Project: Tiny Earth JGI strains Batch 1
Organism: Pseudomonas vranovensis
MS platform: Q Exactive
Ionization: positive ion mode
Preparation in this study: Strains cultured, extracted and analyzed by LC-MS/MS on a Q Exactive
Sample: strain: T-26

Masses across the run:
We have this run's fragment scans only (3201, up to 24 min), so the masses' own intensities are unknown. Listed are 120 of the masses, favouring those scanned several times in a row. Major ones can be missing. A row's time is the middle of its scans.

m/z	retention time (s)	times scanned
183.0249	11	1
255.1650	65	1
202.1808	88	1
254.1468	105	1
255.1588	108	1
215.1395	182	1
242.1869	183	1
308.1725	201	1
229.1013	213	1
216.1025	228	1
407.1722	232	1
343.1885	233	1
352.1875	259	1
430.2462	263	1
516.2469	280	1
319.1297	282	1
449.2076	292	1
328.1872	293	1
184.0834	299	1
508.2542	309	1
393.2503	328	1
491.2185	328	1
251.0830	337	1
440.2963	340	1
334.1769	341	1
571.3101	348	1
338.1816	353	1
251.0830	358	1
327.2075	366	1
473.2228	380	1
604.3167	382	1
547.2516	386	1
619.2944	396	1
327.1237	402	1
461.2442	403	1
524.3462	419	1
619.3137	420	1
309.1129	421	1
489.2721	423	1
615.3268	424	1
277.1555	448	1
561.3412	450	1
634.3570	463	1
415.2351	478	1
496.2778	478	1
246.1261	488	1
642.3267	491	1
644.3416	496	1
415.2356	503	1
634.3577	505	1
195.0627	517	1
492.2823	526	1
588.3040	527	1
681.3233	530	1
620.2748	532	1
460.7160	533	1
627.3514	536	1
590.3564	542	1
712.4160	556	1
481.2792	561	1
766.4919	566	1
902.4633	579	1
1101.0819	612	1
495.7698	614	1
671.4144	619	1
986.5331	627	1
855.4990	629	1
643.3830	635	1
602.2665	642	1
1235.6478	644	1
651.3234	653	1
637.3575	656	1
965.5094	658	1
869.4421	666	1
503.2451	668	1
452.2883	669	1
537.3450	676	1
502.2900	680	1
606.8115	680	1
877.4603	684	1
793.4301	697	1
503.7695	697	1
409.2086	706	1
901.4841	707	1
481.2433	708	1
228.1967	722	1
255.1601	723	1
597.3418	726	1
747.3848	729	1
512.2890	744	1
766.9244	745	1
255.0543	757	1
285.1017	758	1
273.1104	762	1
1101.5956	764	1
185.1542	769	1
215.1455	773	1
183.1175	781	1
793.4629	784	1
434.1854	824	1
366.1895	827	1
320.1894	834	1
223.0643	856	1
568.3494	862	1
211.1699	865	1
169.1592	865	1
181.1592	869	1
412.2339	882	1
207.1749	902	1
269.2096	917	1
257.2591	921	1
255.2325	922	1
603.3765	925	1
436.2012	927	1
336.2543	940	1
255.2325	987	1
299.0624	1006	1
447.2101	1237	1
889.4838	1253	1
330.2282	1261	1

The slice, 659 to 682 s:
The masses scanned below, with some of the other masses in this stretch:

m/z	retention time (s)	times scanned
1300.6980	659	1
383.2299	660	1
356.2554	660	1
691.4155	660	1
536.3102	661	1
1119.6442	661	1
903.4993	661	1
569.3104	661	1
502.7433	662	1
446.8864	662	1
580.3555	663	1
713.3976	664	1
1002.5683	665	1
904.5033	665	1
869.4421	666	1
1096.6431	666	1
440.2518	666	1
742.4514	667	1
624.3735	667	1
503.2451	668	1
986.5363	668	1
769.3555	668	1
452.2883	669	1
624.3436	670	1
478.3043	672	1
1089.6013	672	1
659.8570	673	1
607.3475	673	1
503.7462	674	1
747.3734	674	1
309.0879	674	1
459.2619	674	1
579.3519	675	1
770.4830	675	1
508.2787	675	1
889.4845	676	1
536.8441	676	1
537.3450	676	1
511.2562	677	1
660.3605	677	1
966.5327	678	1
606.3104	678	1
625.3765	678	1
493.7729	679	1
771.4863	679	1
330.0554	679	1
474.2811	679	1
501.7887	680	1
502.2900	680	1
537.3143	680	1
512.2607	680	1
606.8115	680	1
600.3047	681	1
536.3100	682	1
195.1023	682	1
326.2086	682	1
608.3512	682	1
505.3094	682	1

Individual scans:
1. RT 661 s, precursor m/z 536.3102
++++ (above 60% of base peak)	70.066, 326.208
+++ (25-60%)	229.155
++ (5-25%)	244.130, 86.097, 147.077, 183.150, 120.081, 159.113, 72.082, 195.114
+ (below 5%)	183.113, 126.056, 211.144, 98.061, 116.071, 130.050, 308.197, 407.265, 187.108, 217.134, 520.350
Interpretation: Likely formula C26H41N5O7 ([M+H]+, ion C26H42N5O7+).
Fragment ions:
- 70.066 C4H8N+
- 72.082 C4H10N+
- 86.097 C5H12N+
- 120.081 C8H10N+
- 126.056 C6H8NO2+
- 147.077 C5H11N2O3+
- 159.113 C7H15N2O2+
- 183.113 C9H15N2O2+
- 183.150 C10H19N2O+
- 195.114 C10H15N2O2+
- 211.144 C11H19N2O2+
- 229.155 C11H21N2O3+
- 244.130 C10H18N3O4+
- 326.208 C16H28N3O4+
Candidates for C26H41N5O7 [M+H]+, with the chance of each:
- CC(C)CC(NC(=O)C1CCCN1C(=O)C1CCCN1C(=O)C(NC(=O)C1CCC(=O)N1)C(C)C)C(=O)O (in silico), p=0.08
- CCC(C)C(NC(=O)C1CCCN1C(=O)C1CCCN1C(=O)C(NC(=O)C1CCC(=O)N1)C(C)C)C(=O)O (in silico), p=0.05
- none of these, p=0.87

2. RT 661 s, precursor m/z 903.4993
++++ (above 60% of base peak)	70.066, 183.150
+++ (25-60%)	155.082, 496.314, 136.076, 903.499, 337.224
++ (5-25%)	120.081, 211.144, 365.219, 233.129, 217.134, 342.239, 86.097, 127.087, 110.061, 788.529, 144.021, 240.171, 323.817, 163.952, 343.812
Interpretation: Likely formula C47H66N8O10 ([M+H]+, ion C47H67N8O10+).
Fragment ions:
- 70.066 C4H8N+
- 86.097 C5H12N+
- 110.061 C6H8NO+
- 120.081 C8H10N+
- 127.087 C6H11N2O+
- 136.076 C8H10NO+
- 155.082 C7H11N2O2+
- 183.150 C10H19N2O+
- 211.144 C11H19N2O2+
- 217.134 C13H17N2O+
- 233.129 C13H17N2O2+
- 240.171 C12H22N3O2+
- 342.239 C17H32N3O4+
- 903.499 precursor
Candidates for C47H66N8O10 [M+H]+, with the chance of each:
- CCC(C)C(NC(=O)C1CCCN1C(=O)CNC(=O)C1CCCN1C(=O)C(Cc1ccccc1)NC(=O)C1CCCN1C(=O)C(N)Cc1ccc(O)cc1)C(=O)NC(CC(C)C)C(=O)O (in silico), p=0.09
- CC(C)CC(NC(=O)C(CC(C)C)NC(=O)C1CCCN1C(=O)CNC(=O)C1CCCN1C(=O)C(Cc1ccccc1)NC(=O)C1CCCN1C(=O)C(N)Cc1ccc(O)cc1)C(=O)O (in silico), p=0.04
- none of these, p=0.87

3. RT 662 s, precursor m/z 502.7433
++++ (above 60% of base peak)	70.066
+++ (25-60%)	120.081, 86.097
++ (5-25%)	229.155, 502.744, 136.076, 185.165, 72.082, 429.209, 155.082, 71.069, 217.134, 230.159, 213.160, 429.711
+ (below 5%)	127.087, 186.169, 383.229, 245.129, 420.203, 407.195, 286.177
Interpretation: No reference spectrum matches. No confident formula. Small ions: 155.082 C7H11N2O2+, 136.076 C8H10NO+, 120.081 C8H10N+, 86.097 C5H12N+.

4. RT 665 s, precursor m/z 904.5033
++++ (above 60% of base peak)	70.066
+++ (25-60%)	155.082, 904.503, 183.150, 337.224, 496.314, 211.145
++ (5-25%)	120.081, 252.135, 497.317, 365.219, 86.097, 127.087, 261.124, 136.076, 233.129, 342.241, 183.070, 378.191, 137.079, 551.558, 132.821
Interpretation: Likely formula C47H66N8O10 ([M+H]+, ion C47H67N8O10+). The selected precursor is its M+1 isotope peak.

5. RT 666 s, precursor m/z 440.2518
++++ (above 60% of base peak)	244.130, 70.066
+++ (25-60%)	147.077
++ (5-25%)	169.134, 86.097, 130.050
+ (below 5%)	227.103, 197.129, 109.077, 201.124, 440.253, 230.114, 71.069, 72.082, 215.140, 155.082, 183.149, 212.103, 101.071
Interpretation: Likely formula C20H33N5O6 ([M+H]+, ion C20H34N5O6+).
Fragment ions:
- 70.066 C4H8N+
- 86.097 C5H12N+
- 109.077 C6H9N2+
- 130.050 C5H8NO3+
- 147.077 C5H11N2O3+
- 169.134 C9H17N2O+
- 197.129 C10H17N2O2+
- 227.103 C10H15N2O4+
- 244.130 C10H18N3O4+
- 440.253 precursor
Candidates for C20H33N5O6 [M+H]+, with the chance of each:
- CC(C)C(NC(=O)C1CCCN1)C(=O)N1CCCC1C(=O)NC(CCC(N)=O)C(=O)O (in silico), p=0.22
- none of these, p=0.78

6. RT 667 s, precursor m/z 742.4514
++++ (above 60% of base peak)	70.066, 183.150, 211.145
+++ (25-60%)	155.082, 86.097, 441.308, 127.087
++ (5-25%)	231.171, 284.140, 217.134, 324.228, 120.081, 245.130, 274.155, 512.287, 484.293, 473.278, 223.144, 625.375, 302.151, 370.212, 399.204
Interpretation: Likely formula C38H59N7O8 ([M+H]+, ion C38H60N7O8+).
Fragment ions:
- 70.066 C4H8N+
- 86.097 C5H12N+
- 120.081 C8H10N+
- 127.087 C6H11N2O+
- 155.082 C7H11N2O2+
- 183.150 C10H19N2O+
- 211.145 C11H19N2O2+
- 217.134 C13H17N2O+
- 223.144 C12H19N2O2+
- 231.171 C11H23N2O3+
- 245.130 C14H17N2O2+
- 274.155 C15H20N3O2+
- 284.140 C16H18N3O2+
- 302.151 C16H20N3O3+
- 441.308 C22H41N4O5+
- 473.278 C25H37N4O5+
- 512.287 C24H40N4O8+•
Candidates for C38H59N7O8 [M+H]+, with the chance of each:
- CCC(C)C(NC(=O)C(NC(=O)C1CCCN1C(=O)C(Cc1ccccc1)NC(=O)C1CCCN1C(=O)CN)C(C)CC)C(=O)NC(C(=O)O)C(C)C, p=0.48
- CCC(C)C(NC(=O)C1CCCN1C(=O)C(Cc1ccccc1)NC(=O)C1CCCN1C(=O)CN)C(=O)NC(CC(C)C)C(=O)NC(C(=O)O)C(C)C, p=0.12
- none of these, p=0.40

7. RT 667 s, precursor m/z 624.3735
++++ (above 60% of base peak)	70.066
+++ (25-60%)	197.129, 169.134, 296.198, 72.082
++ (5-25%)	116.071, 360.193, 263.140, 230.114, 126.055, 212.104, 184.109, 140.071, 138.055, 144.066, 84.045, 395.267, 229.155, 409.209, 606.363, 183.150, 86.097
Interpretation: Likely formula C29H49N7O8 ([M+H]+, ion C29H50N7O8+).
Fragment ions:
- 70.066 C4H8N+
- 72.082 C4H10N+
- 84.045 C4H6NO+
- 86.097 C5H12N+
- 116.071 C5H10NO2+
- 126.055 C6H8NO2+
- 138.055 C7H8NO2+
- 140.071 C7H10NO2+
- 144.066 C6H10NO3+
- 169.134 C9H17N2O+
- 183.150 C10H19N2O+
- 184.109 C8H14N3O2+
- 197.129 C10H17N2O2+
- 212.104 C9H14N3O3+
- 229.155 C11H21N2O3+
- 230.114 C9H16N3O4+
- 263.140 C14H19N2O3+
- 296.198 C15H26N3O3+
- 360.193 C19H26N3O4+
- 395.267 C20H35N4O4+
- 409.209 C19H29N4O6+
- 606.363 C29H48N7O7+ loss of H2O
Candidates for C29H49N7O8 [M+H]+, with the chance of each:
- CC(C)C1NC(=O)C(C(C)C)NC(=O)C(C(C)C)NC(=O)C2CCCN2C(=O)C(C(C)O)NC(=O)C(CCC(N)=O)NC1=O (in silico), p=0.13
- none of these, p=0.87

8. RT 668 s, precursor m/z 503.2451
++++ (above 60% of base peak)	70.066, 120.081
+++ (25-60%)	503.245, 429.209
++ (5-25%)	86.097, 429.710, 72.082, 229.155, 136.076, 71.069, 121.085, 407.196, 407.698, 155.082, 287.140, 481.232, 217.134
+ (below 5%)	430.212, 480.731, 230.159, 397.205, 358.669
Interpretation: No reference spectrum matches. No confident formula. Small ions: 155.082 C7H11N2O2+, 136.076 C8H10NO+, 120.081 C8H10N+.

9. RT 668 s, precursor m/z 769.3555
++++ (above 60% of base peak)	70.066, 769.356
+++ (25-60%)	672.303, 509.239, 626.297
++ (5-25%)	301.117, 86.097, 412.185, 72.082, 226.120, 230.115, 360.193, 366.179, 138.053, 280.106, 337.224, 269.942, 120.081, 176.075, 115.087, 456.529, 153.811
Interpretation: Likely formula C39H50N6O9 ([M+Na]+, ion C39H50N6NaO9+).
Fragment ions:
- 70.066 C4H8N+
- 72.082 C4H10N+
- 86.097 C5H12N+
- 115.087 C5H11N2O+
- 120.081 C8H10N+
- 138.053 C5H9NNaO2+
- 226.120 C10H16N3O3+
- 230.115 C9H16N3O4+
- 280.106 C14H15N3NaO2+
- 301.117 C14H18N2NaO4+
- 337.224 C17H29N4O3+
- 360.193 C19H26N3O4+
- 366.179 C16H24N5O5+
- 509.239 C25H34N4NaO6+
- 626.297 C33H41N5NaO6+
- 672.303 C34H43N5NaO8+ loss of C5H7NO
- 769.356 precursor

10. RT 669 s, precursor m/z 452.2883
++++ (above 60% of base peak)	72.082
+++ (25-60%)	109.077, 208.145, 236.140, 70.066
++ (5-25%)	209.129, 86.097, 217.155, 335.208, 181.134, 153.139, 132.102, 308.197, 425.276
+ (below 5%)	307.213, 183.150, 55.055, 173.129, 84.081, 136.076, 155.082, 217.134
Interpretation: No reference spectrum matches. No confident formula. Small ions: 153.139 C9H17N2+, 132.102 C6H14NO2+, 109.077 C6H9N2+, 86.097 C5H12N+.

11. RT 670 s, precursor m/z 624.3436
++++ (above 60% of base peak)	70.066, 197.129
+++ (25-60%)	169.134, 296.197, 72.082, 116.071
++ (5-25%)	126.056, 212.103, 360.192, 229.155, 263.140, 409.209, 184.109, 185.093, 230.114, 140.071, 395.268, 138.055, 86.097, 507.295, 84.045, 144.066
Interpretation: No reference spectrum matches. No confident formula. Small ions: 169.134 C9H17N2O+, 144.066 C6H10NO3+, 140.071 C7H10NO2+, 138.055 C7H8NO2+, 126.056 C6H8NO2+, 116.071 C5H10NO2+, 86.097 C5H12N+, 84.045 C4H6NO+.

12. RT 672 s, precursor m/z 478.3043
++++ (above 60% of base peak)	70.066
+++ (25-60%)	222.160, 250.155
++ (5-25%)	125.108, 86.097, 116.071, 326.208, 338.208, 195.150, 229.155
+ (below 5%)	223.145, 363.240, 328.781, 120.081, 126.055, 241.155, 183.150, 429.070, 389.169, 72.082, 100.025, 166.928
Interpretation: Likely formula C24H39N5O5 ([M+H]+, ion C24H40N5O5+).
Fragment ions:
- 70.066 C4H8N+
- 86.097 C5H12N+
- 116.071 C5H10NO2+
- 125.108 C7H13N2+
- 195.150 C11H19N2O+
- 222.160 C12H20N3O+
- 229.155 C11H21N2O3+
- 250.155 C13H20N3O2+
- 326.208 C16H28N3O4+
- 338.208 C17H28N3O4+

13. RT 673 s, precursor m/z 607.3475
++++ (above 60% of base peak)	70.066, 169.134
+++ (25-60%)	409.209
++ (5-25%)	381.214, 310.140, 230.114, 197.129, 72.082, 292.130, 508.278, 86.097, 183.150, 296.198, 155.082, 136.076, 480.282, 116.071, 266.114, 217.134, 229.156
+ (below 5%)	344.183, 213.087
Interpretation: Tentative composition C29H47N6O8+.
Fragment ions:
- 70.066 C4H8N+
- 72.082 C4H10N+
- 86.097 C5H12N+
- 116.071 C5H10NO2+
- 136.076 C8H10NO+
- 155.082 C7H11N2O2+
- 169.134 C9H17N2O+
- 183.150 C10H19N2O+
- 197.129 C10H17N2O2+
- 213.087 C9H13N2O4+
- 217.134 C13H17N2O+
- 229.156 C11H21N2O3+
- 230.114 C9H16N3O4+
- 266.114 C12H16N3O4+
- 292.130 C14H18N3O4+
- 296.198 C15H26N3O3+
- 310.140 C14H20N3O5+
- 344.183 C15H26N3O6+
- 381.214 C18H29N4O5+
- 409.209 C19H29N4O6+
- 480.282 C23H38N5O6+
- 508.278 C24H38N5O7+ loss of C5H9NO

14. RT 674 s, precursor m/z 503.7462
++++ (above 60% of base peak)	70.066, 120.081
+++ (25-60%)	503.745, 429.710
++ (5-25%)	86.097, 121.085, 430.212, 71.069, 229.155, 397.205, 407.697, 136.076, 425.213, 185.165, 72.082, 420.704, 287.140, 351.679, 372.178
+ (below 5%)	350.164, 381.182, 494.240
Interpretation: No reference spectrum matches. No confident formula. Small ions: 136.076 C8H10NO+, 120.081 C8H10N+, 86.097 C5H12N+.

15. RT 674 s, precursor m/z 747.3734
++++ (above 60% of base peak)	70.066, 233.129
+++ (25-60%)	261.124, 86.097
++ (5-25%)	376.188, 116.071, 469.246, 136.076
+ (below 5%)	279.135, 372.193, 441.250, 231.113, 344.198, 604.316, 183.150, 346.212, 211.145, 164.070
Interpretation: Likely formula C39H50N6O9 ([M+H]+, ion C39H51N6O9+). Class: Polypeptides.
Fragment ions:
- 70.066 C4H8N+
- 86.097 C5H12N+
- 116.071 C5H10NO2+
- 136.076 C8H10NO+
- 233.129 C13H17N2O2+
- 261.124 C14H17N2O3+
- 279.135 C14H19N2O4+
- 376.188 C19H26N3O5+
Candidates for C39H50N6O9 [M+H]+, with the chance of each:
- CC(C)CC(NC(=O)C(Cc1ccccc1)NC(=O)C1CCC(=O)N1)C(=O)N1CCCC1C(=O)NC(Cc1ccc(O)cc1)C(=O)N1CCCC1C(=O)O (in silico), p=0.10
- none of these, p=0.90

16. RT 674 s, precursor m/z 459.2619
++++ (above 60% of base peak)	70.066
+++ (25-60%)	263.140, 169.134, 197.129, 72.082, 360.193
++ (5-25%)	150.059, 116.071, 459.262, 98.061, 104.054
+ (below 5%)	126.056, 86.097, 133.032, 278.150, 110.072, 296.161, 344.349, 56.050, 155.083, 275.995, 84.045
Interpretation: Likely formula C24H34N4O5 ([M+H]+, ion C24H35N4O5+). Class: Polypeptides.
Fragment ions:
- 70.066 C4H8N+
- 72.082 C4H10N+
- 98.061 C5H8NO+
- 116.071 C5H10NO2+
- 169.134 C9H17N2O+
- 197.129 C10H17N2O2+
- 263.140 C14H19N2O3+
- 360.193 C19H26N3O4+ loss of C5H9NO
- 459.262 precursor
Candidates for C24H34N4O5 [M+H]+, with the chance of each:
- CC(C)C(N)C(=O)N1CCCC1C(=O)N1CCCC1C(=O)NC(Cc1ccccc1)C(=O)O (in silico), p=0.22
- none of these, p=0.78

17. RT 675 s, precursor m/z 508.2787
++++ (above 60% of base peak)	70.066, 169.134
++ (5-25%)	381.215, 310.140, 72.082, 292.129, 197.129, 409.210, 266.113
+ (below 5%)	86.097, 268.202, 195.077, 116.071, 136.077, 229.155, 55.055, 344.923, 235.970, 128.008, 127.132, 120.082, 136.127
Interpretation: Likely formula C24H37N5O7 ([M+H]+, ion C24H38N5O7+).
Fragment ions:
- 70.066 C4H8N+
- 72.082 C4H10N+
- 169.134 C9H17N2O+
- 197.129 C10H17N2O2+
- 292.129 C14H18N3O4+
- 310.140 C14H20N3O5+
- 381.215 C18H29N4O5+
- 409.210 C19H29N4O6+ loss of C5H9NO

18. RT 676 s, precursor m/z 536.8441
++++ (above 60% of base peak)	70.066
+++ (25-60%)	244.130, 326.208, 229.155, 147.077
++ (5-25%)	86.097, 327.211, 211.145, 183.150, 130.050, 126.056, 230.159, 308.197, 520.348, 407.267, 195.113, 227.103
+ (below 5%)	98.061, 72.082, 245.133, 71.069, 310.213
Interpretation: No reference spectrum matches. No confident formula. Small ions: 147.077 C5H11N2O3+, 130.050 C5H8NO3+, 126.056 C6H8NO2+, 86.097 C5H12N+.

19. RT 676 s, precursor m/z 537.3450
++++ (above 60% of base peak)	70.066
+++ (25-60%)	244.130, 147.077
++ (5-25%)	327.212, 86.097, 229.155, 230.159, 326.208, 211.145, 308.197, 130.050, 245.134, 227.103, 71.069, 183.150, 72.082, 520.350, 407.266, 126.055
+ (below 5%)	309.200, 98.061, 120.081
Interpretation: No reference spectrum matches. No confident formula. Small ions: 147.077 C5H11N2O3+, 130.050 C5H8NO3+, 126.055 C6H8NO2+, 86.097 C5H12N+.

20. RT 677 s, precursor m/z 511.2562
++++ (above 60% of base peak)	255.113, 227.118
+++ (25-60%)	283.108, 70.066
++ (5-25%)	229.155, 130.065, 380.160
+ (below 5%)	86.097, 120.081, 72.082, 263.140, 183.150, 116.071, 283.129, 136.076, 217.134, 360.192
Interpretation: Likely formula C27H34N4O6 ([M+H]+, ion C27H35N4O6+).
Fragment ions:
- 70.066 C4H8N+
- 130.065 C9H8N+
- 227.118 C14H15N2O+
- 229.155 C11H21N2O3+
- 255.113 C15H15N2O2+
- 283.108 C16H15N2O3+

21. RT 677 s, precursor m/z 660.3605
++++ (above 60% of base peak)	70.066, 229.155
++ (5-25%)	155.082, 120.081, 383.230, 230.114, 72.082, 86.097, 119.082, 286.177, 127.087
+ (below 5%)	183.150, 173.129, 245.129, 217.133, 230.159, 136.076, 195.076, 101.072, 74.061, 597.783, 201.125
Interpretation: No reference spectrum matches. No confident formula. Small ions: 155.082 C7H11N2O2+, 127.087 C6H11N2O+, 120.081 C8H10N+, 119.082 C4H11N2O2+, 86.097 C5H12N+.

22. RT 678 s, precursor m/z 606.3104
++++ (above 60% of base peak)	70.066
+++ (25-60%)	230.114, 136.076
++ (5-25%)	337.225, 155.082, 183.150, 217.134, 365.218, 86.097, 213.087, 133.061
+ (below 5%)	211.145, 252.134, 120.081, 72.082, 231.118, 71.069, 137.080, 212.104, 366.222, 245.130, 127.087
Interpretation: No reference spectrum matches. No confident formula. Small ions: 155.082 C7H11N2O2+, 136.076 C8H10NO+, 86.097 C5H12N+.

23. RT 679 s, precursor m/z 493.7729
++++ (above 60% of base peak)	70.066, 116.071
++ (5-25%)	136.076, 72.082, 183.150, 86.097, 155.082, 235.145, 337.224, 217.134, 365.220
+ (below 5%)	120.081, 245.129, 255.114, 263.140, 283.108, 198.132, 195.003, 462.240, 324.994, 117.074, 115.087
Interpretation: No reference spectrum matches. No confident formula. Small ions: 155.082 C7H11N2O2+, 136.076 C8H10NO+, 116.071 C5H10NO2+.

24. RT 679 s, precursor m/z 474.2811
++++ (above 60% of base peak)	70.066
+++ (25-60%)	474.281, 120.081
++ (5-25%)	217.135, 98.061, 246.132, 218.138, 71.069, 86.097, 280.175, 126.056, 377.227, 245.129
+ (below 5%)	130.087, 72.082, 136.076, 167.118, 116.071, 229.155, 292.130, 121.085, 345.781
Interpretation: Likely formula C25H36N4O5 ([M+H]+, ion C25H37N4O5+). The selected precursor is its M+1 isotope peak.

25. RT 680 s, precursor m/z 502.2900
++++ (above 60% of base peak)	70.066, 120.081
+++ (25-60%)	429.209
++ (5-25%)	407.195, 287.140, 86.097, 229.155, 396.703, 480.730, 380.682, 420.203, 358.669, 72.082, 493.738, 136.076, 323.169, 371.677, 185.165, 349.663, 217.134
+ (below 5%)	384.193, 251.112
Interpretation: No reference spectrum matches. No confident formula. Small ions: 136.076 C8H10NO+, 120.081 C8H10N+, 86.097 C5H12N+.

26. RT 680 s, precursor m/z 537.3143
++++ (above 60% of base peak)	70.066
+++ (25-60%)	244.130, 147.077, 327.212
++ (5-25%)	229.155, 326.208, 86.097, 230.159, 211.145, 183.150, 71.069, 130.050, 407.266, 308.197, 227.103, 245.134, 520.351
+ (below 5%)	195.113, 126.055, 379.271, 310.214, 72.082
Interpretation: Tentative composition C26H42N5O7+. The selected precursor is its M+1 isotope peak.

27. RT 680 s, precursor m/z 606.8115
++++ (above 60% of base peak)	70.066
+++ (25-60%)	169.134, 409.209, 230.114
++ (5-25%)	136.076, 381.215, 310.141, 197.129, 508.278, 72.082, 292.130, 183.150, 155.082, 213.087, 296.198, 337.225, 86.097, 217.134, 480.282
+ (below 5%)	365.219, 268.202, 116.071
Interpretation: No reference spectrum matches. No confident formula. Small ions: 169.134 C9H17N2O+, 155.082 C7H11N2O2+, 136.076 C8H10NO+, 86.097 C5H12N+.

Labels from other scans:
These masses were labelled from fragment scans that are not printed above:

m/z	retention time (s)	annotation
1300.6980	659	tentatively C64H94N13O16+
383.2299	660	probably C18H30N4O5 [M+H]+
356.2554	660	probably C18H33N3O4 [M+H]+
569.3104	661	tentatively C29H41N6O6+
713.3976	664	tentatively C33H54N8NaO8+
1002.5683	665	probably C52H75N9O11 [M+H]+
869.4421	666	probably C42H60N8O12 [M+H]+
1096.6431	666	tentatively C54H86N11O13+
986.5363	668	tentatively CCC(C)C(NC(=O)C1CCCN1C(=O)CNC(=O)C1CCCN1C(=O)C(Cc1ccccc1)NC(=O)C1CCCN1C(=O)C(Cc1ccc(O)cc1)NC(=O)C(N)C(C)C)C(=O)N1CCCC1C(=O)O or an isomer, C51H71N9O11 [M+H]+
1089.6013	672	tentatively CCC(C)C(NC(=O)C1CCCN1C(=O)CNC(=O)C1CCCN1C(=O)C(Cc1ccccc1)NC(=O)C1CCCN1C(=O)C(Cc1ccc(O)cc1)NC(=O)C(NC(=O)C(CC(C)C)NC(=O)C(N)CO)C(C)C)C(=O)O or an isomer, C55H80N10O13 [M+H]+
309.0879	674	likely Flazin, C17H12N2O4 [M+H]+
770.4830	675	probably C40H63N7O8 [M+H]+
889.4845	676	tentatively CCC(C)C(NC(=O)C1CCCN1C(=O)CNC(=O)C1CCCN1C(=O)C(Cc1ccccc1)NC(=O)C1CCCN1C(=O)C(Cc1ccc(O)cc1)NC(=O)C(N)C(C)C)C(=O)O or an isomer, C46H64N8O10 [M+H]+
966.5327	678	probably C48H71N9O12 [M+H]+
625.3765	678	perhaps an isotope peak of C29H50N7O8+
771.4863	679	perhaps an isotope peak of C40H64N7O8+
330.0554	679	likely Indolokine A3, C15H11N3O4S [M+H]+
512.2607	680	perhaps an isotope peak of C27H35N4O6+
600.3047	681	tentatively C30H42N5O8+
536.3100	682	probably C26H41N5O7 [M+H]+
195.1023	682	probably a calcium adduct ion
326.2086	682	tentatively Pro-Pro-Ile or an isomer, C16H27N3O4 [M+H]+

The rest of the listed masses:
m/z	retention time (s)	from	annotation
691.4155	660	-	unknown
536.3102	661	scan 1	probably C26H41N5O7 [M+H]+
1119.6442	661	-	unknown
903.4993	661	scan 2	probably C47H66N8O10 [M+H]+
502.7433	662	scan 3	unknown
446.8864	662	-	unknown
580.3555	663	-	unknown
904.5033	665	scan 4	perhaps an isotope peak of C47H67N8O10+
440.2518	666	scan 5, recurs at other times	probably C20H33N5O6 [M+H]+ (perhaps background, or a peak's tail)
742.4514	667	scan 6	probably C38H59N7O8 [M+H]+
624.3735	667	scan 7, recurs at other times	probably C29H49N7O8 [M+H]+ (perhaps background, or a peak's tail)
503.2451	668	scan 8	unknown
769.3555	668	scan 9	probably C39H50N6O9 [M+Na]+
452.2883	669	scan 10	unknown
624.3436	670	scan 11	unknown
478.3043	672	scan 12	probably C24H39N5O5 [M+H]+
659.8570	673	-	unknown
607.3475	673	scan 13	tentatively C29H47N6O8+
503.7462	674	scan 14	unknown
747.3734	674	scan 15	probably C39H50N6O9 [M+H]+
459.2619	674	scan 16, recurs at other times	probably C24H34N4O5 [M+H]+ (perhaps background, or a peak's tail)
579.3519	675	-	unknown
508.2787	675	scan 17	probably C24H37N5O7 [M+H]+
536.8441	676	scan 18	unknown
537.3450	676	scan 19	unknown
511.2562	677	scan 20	probably C27H34N4O6 [M+H]+
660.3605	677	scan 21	unknown
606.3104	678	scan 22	unknown
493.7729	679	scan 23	unknown
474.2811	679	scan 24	perhaps an isotope peak of C25H37N4O5+
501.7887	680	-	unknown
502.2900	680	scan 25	unknown
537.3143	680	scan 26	perhaps an isotope peak of C26H42N5O7+
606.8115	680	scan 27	unknown
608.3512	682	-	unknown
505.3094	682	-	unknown